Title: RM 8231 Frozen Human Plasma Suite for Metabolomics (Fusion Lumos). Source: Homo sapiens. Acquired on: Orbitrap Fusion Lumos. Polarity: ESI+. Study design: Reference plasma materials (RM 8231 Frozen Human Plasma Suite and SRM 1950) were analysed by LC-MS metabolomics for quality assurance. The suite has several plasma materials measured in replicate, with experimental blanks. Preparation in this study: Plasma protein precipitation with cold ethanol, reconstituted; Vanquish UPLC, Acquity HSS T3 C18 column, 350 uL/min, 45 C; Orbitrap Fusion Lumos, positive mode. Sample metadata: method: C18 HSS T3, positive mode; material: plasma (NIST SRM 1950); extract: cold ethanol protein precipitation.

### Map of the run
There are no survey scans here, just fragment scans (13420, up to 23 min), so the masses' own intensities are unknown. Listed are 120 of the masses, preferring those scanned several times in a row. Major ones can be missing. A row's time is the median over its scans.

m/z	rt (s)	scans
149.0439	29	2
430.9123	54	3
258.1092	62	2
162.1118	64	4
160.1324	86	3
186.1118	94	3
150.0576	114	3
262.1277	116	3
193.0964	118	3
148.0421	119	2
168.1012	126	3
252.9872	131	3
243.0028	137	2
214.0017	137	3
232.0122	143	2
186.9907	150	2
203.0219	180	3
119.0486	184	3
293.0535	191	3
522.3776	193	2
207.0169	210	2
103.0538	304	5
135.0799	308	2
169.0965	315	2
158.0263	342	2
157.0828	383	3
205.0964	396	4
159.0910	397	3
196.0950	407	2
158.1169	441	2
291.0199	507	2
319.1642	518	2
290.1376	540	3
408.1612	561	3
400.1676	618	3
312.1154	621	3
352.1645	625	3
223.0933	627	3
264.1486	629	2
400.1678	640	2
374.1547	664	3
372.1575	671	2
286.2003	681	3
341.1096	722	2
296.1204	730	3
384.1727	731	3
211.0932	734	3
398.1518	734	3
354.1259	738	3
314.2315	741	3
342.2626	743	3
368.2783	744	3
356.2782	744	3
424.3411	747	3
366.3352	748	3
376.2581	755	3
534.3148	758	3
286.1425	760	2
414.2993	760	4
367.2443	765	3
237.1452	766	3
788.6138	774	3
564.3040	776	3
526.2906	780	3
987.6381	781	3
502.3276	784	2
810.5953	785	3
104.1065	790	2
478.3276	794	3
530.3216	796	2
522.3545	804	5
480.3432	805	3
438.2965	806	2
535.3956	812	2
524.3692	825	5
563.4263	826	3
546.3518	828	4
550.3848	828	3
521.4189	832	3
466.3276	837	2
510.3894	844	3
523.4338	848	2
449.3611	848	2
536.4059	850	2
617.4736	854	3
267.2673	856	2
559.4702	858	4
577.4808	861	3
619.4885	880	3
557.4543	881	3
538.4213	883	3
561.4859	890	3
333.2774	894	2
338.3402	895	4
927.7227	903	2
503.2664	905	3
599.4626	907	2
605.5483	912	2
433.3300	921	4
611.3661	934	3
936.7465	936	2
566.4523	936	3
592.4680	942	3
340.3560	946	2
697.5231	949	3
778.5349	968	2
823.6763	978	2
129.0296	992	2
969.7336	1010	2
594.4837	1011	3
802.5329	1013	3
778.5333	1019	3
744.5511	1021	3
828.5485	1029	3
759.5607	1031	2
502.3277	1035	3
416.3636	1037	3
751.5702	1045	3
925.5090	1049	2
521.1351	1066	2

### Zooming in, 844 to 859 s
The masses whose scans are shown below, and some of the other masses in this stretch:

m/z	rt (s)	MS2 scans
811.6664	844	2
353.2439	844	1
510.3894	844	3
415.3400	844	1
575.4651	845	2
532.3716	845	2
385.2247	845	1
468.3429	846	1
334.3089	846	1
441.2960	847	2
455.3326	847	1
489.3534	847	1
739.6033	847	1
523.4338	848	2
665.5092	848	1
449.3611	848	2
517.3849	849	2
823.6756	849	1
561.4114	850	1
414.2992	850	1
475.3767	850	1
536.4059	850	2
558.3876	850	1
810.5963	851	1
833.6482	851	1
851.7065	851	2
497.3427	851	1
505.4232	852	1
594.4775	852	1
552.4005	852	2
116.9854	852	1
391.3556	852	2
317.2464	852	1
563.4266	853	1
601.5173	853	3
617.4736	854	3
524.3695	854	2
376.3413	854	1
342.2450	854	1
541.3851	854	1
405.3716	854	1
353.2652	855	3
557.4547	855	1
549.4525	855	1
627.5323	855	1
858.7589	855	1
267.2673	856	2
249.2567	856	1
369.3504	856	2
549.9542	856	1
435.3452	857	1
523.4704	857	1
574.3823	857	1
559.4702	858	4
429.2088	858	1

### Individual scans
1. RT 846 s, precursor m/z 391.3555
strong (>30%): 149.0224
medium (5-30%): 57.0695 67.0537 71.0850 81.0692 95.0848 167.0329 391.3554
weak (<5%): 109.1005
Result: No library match. Formula: undetermined. Fragments with one fitting formula: 95.0848 C7H11+, 81.0692 C6H9+, 71.0850 C5H11+, 67.0537 C5H7+, 57.0695 C4H9+.

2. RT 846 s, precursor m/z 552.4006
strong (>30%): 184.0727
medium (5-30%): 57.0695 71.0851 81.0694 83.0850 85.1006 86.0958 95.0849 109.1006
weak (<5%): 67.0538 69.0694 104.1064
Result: [M+H]+ of LPC 20:0, C28H58NO7P (rule-based lipid annotation). Branching and the place of the chain on the backbone are not determined.
Fragment ions:
57.0695 C4H9+
67.0538 C5H7+
69.0694 C5H9+
71.0851 C5H11+
81.0694 C6H9+
83.0850 C6H11+
85.1006 C6H13+
86.0958 C5H12N+
95.0849 C7H11+
104.1064 C5H14NO+
109.1006 C8H13+
184.0727 C5H15NO4P+

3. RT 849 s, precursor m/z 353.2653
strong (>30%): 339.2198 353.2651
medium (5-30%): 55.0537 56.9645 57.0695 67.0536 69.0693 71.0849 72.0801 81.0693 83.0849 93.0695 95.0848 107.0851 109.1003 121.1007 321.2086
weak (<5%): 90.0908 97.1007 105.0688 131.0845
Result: Best ion formula, uncertain: C19H38NaO4+.
Fragment ions:
55.0537 C4H7+
57.0695 C4H9+
67.0536 C5H7+
69.0693 C5H9+
71.0849 C5H11+
81.0693 C6H9+
83.0849 C6H11+
93.0695 C7H9+
95.0848 C7H11+
97.1007 C7H13+
105.0688 C8H9+
107.0851 C8H11+
109.1003 C8H13+
121.1007 C9H13+
131.0845 C10H11+
353.2651 precursor

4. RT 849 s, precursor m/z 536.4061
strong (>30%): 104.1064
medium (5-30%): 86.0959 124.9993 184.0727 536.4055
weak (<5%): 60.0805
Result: Probably LPC O-20:1, C28H58NO6P, as [M+H]+.
Fragment ions:
60.0805 C3H10N+
86.0959 C5H12N+
104.1064 C5H14NO+
124.9993 C2H6O4P+
184.0727 C5H15NO4P+
536.4055 precursor

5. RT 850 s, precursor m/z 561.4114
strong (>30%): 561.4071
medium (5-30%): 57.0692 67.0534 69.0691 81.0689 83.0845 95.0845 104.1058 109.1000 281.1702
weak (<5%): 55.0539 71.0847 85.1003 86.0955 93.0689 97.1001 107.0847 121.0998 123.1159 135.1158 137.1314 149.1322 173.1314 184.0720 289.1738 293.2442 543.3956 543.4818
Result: Best ion formula, uncertain: C30H59NO6P+. What was isolated is the M+1 isotope of that ion.

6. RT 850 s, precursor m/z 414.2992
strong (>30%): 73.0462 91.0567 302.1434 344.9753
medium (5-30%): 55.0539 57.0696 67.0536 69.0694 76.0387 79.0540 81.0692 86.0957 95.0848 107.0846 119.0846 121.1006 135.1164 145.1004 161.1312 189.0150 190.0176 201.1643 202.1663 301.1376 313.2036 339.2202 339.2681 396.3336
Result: Best ion formula, uncertain: C26H40NO3+.

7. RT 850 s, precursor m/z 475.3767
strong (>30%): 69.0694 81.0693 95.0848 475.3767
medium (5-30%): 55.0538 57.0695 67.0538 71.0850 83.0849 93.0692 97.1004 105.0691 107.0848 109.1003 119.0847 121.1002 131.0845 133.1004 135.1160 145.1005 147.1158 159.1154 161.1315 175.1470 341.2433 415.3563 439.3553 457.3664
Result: Composition C30H51O4+; not identified further.
Fragment ions:
55.0538 C4H7+
57.0695 C4H9+
67.0538 C5H7+
69.0694 C5H9+
71.0850 C5H11+
81.0693 C6H9+
83.0849 C6H11+
93.0692 C7H9+
95.0848 C7H11+
97.1004 C7H13+
105.0691 C8H9+
107.0848 C8H11+
109.1003 C8H13+
119.0847 C9H11+
121.1002 C9H13+
131.0845 C10H11+
133.1004 C10H13+
135.1160 C10H15+
145.1005 C11H13+
147.1158 C11H15+
159.1154 C12H15+
161.1315 C12H17+
175.1470 C13H19+
439.3553 C30H47O2+ (2 H2O lost)
475.3767 precursor

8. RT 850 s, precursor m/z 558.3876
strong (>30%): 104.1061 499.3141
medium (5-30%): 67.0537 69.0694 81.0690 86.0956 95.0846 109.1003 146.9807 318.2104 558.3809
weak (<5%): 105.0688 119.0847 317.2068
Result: Appears at about the same time as scan 4, and together they fit one molecule, C28H58NO6P, as [M+H]+ there and [M+Na]+ here. The ion is then C28H58NNaO6P+.
Fragment ions:
67.0537 C5H7+
69.0694 C5H9+
81.0690 C6H9+
86.0956 C5H12N+
95.0846 C7H11+
104.1061 C5H14NO+
105.0688 C8H9+
109.1003 C8H13+
119.0847 C9H11+
146.9807 C2H5NaO4P+
499.3141 C25H49NaO6P+ (C3H9N lost)
558.3809 precursor

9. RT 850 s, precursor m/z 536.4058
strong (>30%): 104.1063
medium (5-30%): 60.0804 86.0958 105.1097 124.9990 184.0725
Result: Probably LPC O-20:1, C28H58NO6P, as [M+H]+.
Fragment ions:
60.0804 C3H10N+
86.0958 C5H12N+
104.1063 C5H14NO+
124.9990 C2H6O4P+
184.0725 C5H15NO4P+

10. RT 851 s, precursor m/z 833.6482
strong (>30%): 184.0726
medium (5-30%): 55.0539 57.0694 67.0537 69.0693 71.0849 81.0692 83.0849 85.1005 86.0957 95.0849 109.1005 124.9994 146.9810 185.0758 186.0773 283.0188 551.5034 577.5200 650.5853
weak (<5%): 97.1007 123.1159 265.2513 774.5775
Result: Composition C47H91N2NaO6P+; not identified further. A better scan would help confirm this.
Fragment ions:
55.0539 C4H7+
57.0694 C4H9+
67.0537 C5H7+
69.0693 C5H9+
71.0849 C5H11+
81.0692 C6H9+
83.0849 C6H11+
85.1005 C6H13+
86.0957 C5H12N+
95.0849 C7H11+
97.1007 C7H13+
109.1005 C8H13+
123.1159 C9H15+
146.9810 C2H5NaO4P+
265.2513 C18H33O+

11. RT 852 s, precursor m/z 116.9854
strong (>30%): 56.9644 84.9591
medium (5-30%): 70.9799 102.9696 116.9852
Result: Reads as inorganic or metal-containing ion.

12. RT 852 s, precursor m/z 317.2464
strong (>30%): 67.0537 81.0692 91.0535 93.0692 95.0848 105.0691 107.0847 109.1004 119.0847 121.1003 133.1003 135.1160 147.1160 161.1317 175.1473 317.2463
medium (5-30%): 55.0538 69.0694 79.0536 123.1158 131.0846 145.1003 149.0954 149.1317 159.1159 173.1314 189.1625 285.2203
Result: Composition C21H33O2+; not identified further.
Fragment ions:
55.0538 C4H7+
67.0537 C5H7+
69.0694 C5H9+
79.0536 C6H7+
81.0692 C6H9+
91.0535 C7H7+
93.0692 C7H9+
95.0848 C7H11+
105.0691 C8H9+
107.0847 C8H11+
109.1004 C8H13+
119.0847 C9H11+
121.1003 C9H13+
123.1158 C9H15+
131.0846 C10H11+
133.1003 C10H13+
135.1160 C10H15+
145.1003 C11H13+
147.1160 C11H15+
149.0954 C10H13O+
149.1317 C11H17+
159.1159 C12H15+
161.1317 C12H17+
173.1314 C13H17+
175.1473 C13H19+
189.1625 C14H21+
285.2203 C20H29O+ (CH4O lost)
317.2463 precursor

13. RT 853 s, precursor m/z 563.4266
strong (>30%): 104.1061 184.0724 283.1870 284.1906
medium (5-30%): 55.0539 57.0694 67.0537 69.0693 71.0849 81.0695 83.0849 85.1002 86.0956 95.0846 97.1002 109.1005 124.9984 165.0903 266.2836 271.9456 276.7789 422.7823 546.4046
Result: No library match. Formula: undetermined. Fragments with one fitting formula: 165.0903 C10H13O2+, 109.1005 C8H13+, 104.1061 C5H14NO+, 97.1002 C7H13+, 95.0846 C7H11+, 86.0956 C5H12N+, 85.1002 C6H13+, 83.0849 C6H11+, 81.0695 C6H9+, 71.0849 C5H11+, 69.0693 C5H9+, 67.0537 C5H7+, 57.0694 C4H9+, 55.0539 C4H7+. Possible markers: 104.1061 (choline).

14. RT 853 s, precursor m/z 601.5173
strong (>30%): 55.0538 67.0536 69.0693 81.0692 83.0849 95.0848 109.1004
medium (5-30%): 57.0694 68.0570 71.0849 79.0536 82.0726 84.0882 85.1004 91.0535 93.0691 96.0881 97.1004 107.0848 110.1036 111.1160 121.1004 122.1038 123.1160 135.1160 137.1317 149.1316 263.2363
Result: Ion C39H69O4+, likely [M+H-H2O]+ of C39H70O5; structure open. Class: Glycerolipids.
Fragment ions:
55.0538 C4H7+
57.0694 C4H9+
67.0536 C5H7+
69.0693 C5H9+
71.0849 C5H11+
79.0536 C6H7+
81.0692 C6H9+
83.0849 C6H11+
85.1004 C6H13+
91.0535 C7H7+
93.0691 C7H9+
95.0848 C7H11+
97.1004 C7H13+
107.0848 C8H11+
109.1004 C8H13+
111.1160 C8H15+
121.1004 C9H13+
123.1160 C9H15+
135.1160 C10H15+
137.1317 C10H17+
149.1316 C11H17+

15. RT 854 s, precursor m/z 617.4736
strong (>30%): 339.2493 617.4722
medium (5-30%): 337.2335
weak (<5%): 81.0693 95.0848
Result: Best ion formula, uncertain: C36H66NaO6+. This ion alone may not settle the call.
Fragment ions:
81.0693 C6H9+
95.0848 C7H11+
337.2335 C18H34NaO4+
339.2493 C18H36NaO4+
617.4722 precursor

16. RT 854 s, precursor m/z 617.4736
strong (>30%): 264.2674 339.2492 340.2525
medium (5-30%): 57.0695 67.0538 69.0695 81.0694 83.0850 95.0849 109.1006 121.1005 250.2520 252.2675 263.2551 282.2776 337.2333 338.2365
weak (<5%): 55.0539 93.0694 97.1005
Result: Best ion formula, uncertain: C36H66NaO6+. This ion alone may not settle the call. Much of the strong signal is not assigned to this ion.

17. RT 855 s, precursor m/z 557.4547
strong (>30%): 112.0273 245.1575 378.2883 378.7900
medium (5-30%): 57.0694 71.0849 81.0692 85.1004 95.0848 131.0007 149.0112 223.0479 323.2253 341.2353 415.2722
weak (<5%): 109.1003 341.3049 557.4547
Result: Best ion formula, uncertain: C34H62NaO4+. A better scan would help confirm this. Much of the strong signal is not assigned to this ion.

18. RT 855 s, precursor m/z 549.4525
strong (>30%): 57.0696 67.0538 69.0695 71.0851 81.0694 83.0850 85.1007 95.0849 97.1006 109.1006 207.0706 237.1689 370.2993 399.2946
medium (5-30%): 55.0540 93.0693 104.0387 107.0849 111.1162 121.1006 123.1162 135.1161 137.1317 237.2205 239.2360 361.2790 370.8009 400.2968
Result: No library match. Formula: undetermined. Fragments with one fitting formula: 137.1317 C10H17+, 135.1161 C10H15+, 123.1162 C9H15+, 121.1006 C9H13+, 111.1162 C8H15+, 109.1006 C8H13+, 107.0849 C8H11+, 97.1006 C7H13+, 95.0849 C7H11+, 93.0693 C7H9+, 85.1007 C6H13+, 83.0850 C6H11+, 81.0694 C6H9+, 71.0851 C5H11+, 69.0695 C5H9+, 67.0538 C5H7+, 57.0696 C4H9+, 55.0540 C4H7+.

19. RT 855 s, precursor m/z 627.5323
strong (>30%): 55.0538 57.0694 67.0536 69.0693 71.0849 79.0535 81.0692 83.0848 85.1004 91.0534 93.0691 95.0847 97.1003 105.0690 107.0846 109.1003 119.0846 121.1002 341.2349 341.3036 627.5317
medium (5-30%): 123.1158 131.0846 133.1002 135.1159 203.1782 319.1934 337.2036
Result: Best ion formula, uncertain: C41H71O4+.
Fragment ions:
55.0538 C4H7+
57.0694 C4H9+
67.0536 C5H7+
69.0693 C5H9+
71.0849 C5H11+
79.0535 C6H7+
81.0692 C6H9+
83.0848 C6H11+
85.1004 C6H13+
91.0534 C7H7+
93.0691 C7H9+
95.0847 C7H11+
97.1003 C7H13+
105.0690 C8H9+
107.0846 C8H11+
109.1003 C8H13+
119.0846 C9H11+
121.1002 C9H13+
123.1158 C9H15+
131.0846 C10H11+
133.1002 C10H13+
135.1159 C10H15+
203.1782 C15H23+
341.3036 C21H41O3+
627.5317 precursor

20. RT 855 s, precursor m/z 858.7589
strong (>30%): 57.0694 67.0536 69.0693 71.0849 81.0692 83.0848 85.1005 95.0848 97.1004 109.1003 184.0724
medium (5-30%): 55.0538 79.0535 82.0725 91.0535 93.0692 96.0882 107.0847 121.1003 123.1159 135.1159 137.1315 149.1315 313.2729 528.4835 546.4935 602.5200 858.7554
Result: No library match. Formula: undetermined. Fragments with one fitting formula: 149.1315 C11H17+, 137.1315 C10H17+, 135.1159 C10H15+, 123.1159 C9H15+, 121.1003 C9H13+, 109.1003 C8H13+, 107.0847 C8H11+, 97.1004 C7H13+, 95.0848 C7H11+, 93.0692 C7H9+, 91.0535 C7H7+, 85.1005 C6H13+, 83.0848 C6H11+, 81.0692 C6H9+, 79.0535 C6H7+, 71.0849 C5H11+, 69.0693 C5H9+, 67.0536 C5H7+, 57.0694 C4H9+, 55.0538 C4H7+.

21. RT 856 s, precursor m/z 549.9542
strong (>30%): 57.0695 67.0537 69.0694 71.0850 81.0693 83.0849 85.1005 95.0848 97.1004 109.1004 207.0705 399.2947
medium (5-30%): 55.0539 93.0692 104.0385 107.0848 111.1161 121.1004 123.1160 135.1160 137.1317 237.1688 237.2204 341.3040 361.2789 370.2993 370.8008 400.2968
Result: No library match. Formula: undetermined. Fragments with one fitting formula: 137.1317 C10H17+, 135.1160 C10H15+, 123.1160 C9H15+, 121.1004 C9H13+, 111.1161 C8H15+, 109.1004 C8H13+, 107.0848 C8H11+, 97.1004 C7H13+, 95.0848 C7H11+, 93.0692 C7H9+, 85.1005 C6H13+, 83.0849 C6H11+, 81.0693 C6H9+, 71.0850 C5H11+, 69.0694 C5H9+, 67.0537 C5H7+, 57.0695 C4H9+, 55.0539 C4H7+.

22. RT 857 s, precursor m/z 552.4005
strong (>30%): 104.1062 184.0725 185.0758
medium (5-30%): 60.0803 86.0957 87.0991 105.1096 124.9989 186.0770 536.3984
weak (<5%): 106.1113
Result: Level 3: LPC 20:0 | C28H58NO7P | [M+H]+. Branching and the place of the chain on the backbone are not determined.
Fragment ions:
60.0803 C3H10N+
86.0957 C5H12N+
104.1062 C5H14NO+
124.9989 C2H6O4P+
184.0725 C5H15NO4P+

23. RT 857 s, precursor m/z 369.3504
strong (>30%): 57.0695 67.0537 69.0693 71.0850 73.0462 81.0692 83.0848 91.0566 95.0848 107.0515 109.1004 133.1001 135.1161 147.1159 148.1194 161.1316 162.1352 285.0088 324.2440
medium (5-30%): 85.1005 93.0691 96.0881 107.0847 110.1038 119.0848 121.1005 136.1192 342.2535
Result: Composition C27H45+; not identified further. Class: Steroids and steroid derivatives.
Fragment ions:
57.0695 C4H9+
67.0537 C5H7+
69.0693 C5H9+
71.0850 C5H11+
81.0692 C6H9+
83.0848 C6H11+
85.1005 C6H13+
93.0691 C7H9+
95.0848 C7H11+
107.0847 C8H11+
109.1004 C8H13+
119.0848 C9H11+
121.1005 C9H13+
133.1001 C10H13+
135.1161 C10H15+
147.1159 C11H15+
161.1316 C12H17+

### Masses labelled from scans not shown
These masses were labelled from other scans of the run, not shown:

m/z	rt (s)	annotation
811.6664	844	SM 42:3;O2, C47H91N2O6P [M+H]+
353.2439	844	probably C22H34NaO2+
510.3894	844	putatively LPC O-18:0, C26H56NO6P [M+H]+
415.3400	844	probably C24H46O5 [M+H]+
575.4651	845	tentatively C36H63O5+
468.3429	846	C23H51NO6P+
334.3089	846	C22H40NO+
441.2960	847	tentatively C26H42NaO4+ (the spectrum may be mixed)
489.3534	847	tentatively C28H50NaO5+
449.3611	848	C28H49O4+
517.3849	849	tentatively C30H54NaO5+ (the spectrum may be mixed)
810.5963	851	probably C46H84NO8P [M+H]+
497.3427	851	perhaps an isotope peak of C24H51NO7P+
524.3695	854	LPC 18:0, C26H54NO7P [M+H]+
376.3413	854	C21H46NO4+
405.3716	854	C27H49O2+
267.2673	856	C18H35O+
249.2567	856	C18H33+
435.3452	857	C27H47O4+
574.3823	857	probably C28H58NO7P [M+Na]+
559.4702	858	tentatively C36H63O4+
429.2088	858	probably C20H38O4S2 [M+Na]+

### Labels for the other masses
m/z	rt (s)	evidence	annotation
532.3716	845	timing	probably [M+Na]+ of the molecule that gives 510.3894 (putatively LPC O-18:0)
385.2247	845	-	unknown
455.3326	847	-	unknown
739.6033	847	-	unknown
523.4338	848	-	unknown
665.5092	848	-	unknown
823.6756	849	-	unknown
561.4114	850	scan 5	perhaps an isotope peak of C30H59NO6P+
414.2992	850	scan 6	tentatively C26H40NO3+
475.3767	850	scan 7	C30H51O4+
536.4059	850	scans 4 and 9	likely LPC O-20:1, C28H58NO6P [M+H]+
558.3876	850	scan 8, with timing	probably [M+Na]+ of the molecule that gives 536.4059 (likely LPC O-20:1)
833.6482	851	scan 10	probably C47H91N2NaO6P+
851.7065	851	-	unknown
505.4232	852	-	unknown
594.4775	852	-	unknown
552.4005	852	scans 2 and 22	LPC 20:0, C28H58NO7P [M+H]+
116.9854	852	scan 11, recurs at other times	probably an inorganic or metal-containing ion (perhaps background, or a peak's tail)
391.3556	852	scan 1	unknown
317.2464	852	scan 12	C21H33O2+
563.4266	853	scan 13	unknown
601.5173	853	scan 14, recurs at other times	probably C39H70O5 [M+H-H2O]+ (perhaps background, or a peak's tail)
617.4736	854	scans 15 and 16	tentatively C36H66NaO6+
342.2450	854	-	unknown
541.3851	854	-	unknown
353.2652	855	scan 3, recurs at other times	tentatively C19H38NaO4+ (perhaps background, or a peak's tail)
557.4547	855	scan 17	tentatively C34H62NaO4+ (the spectrum may be mixed)
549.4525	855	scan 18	unknown
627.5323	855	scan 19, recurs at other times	tentatively C41H71O4+ (perhaps background, or a peak's tail)
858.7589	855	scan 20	unknown
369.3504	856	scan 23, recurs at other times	C27H45+ (perhaps background, or a peak's tail)
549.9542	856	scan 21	unknown
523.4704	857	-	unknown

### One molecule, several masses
- At 844 s, 2 masses probably come from one molecule, putatively LPC O-18:0 (C26H56NO6P): 510.3894 [M+H]+ and 532.3716 [M+Na]+.
- At 850 s, 2 masses probably come from one molecule, likely LPC O-20:1 (C28H58NO6P): 536.4059 [M+H]+ and 558.3876 [M+Na]+.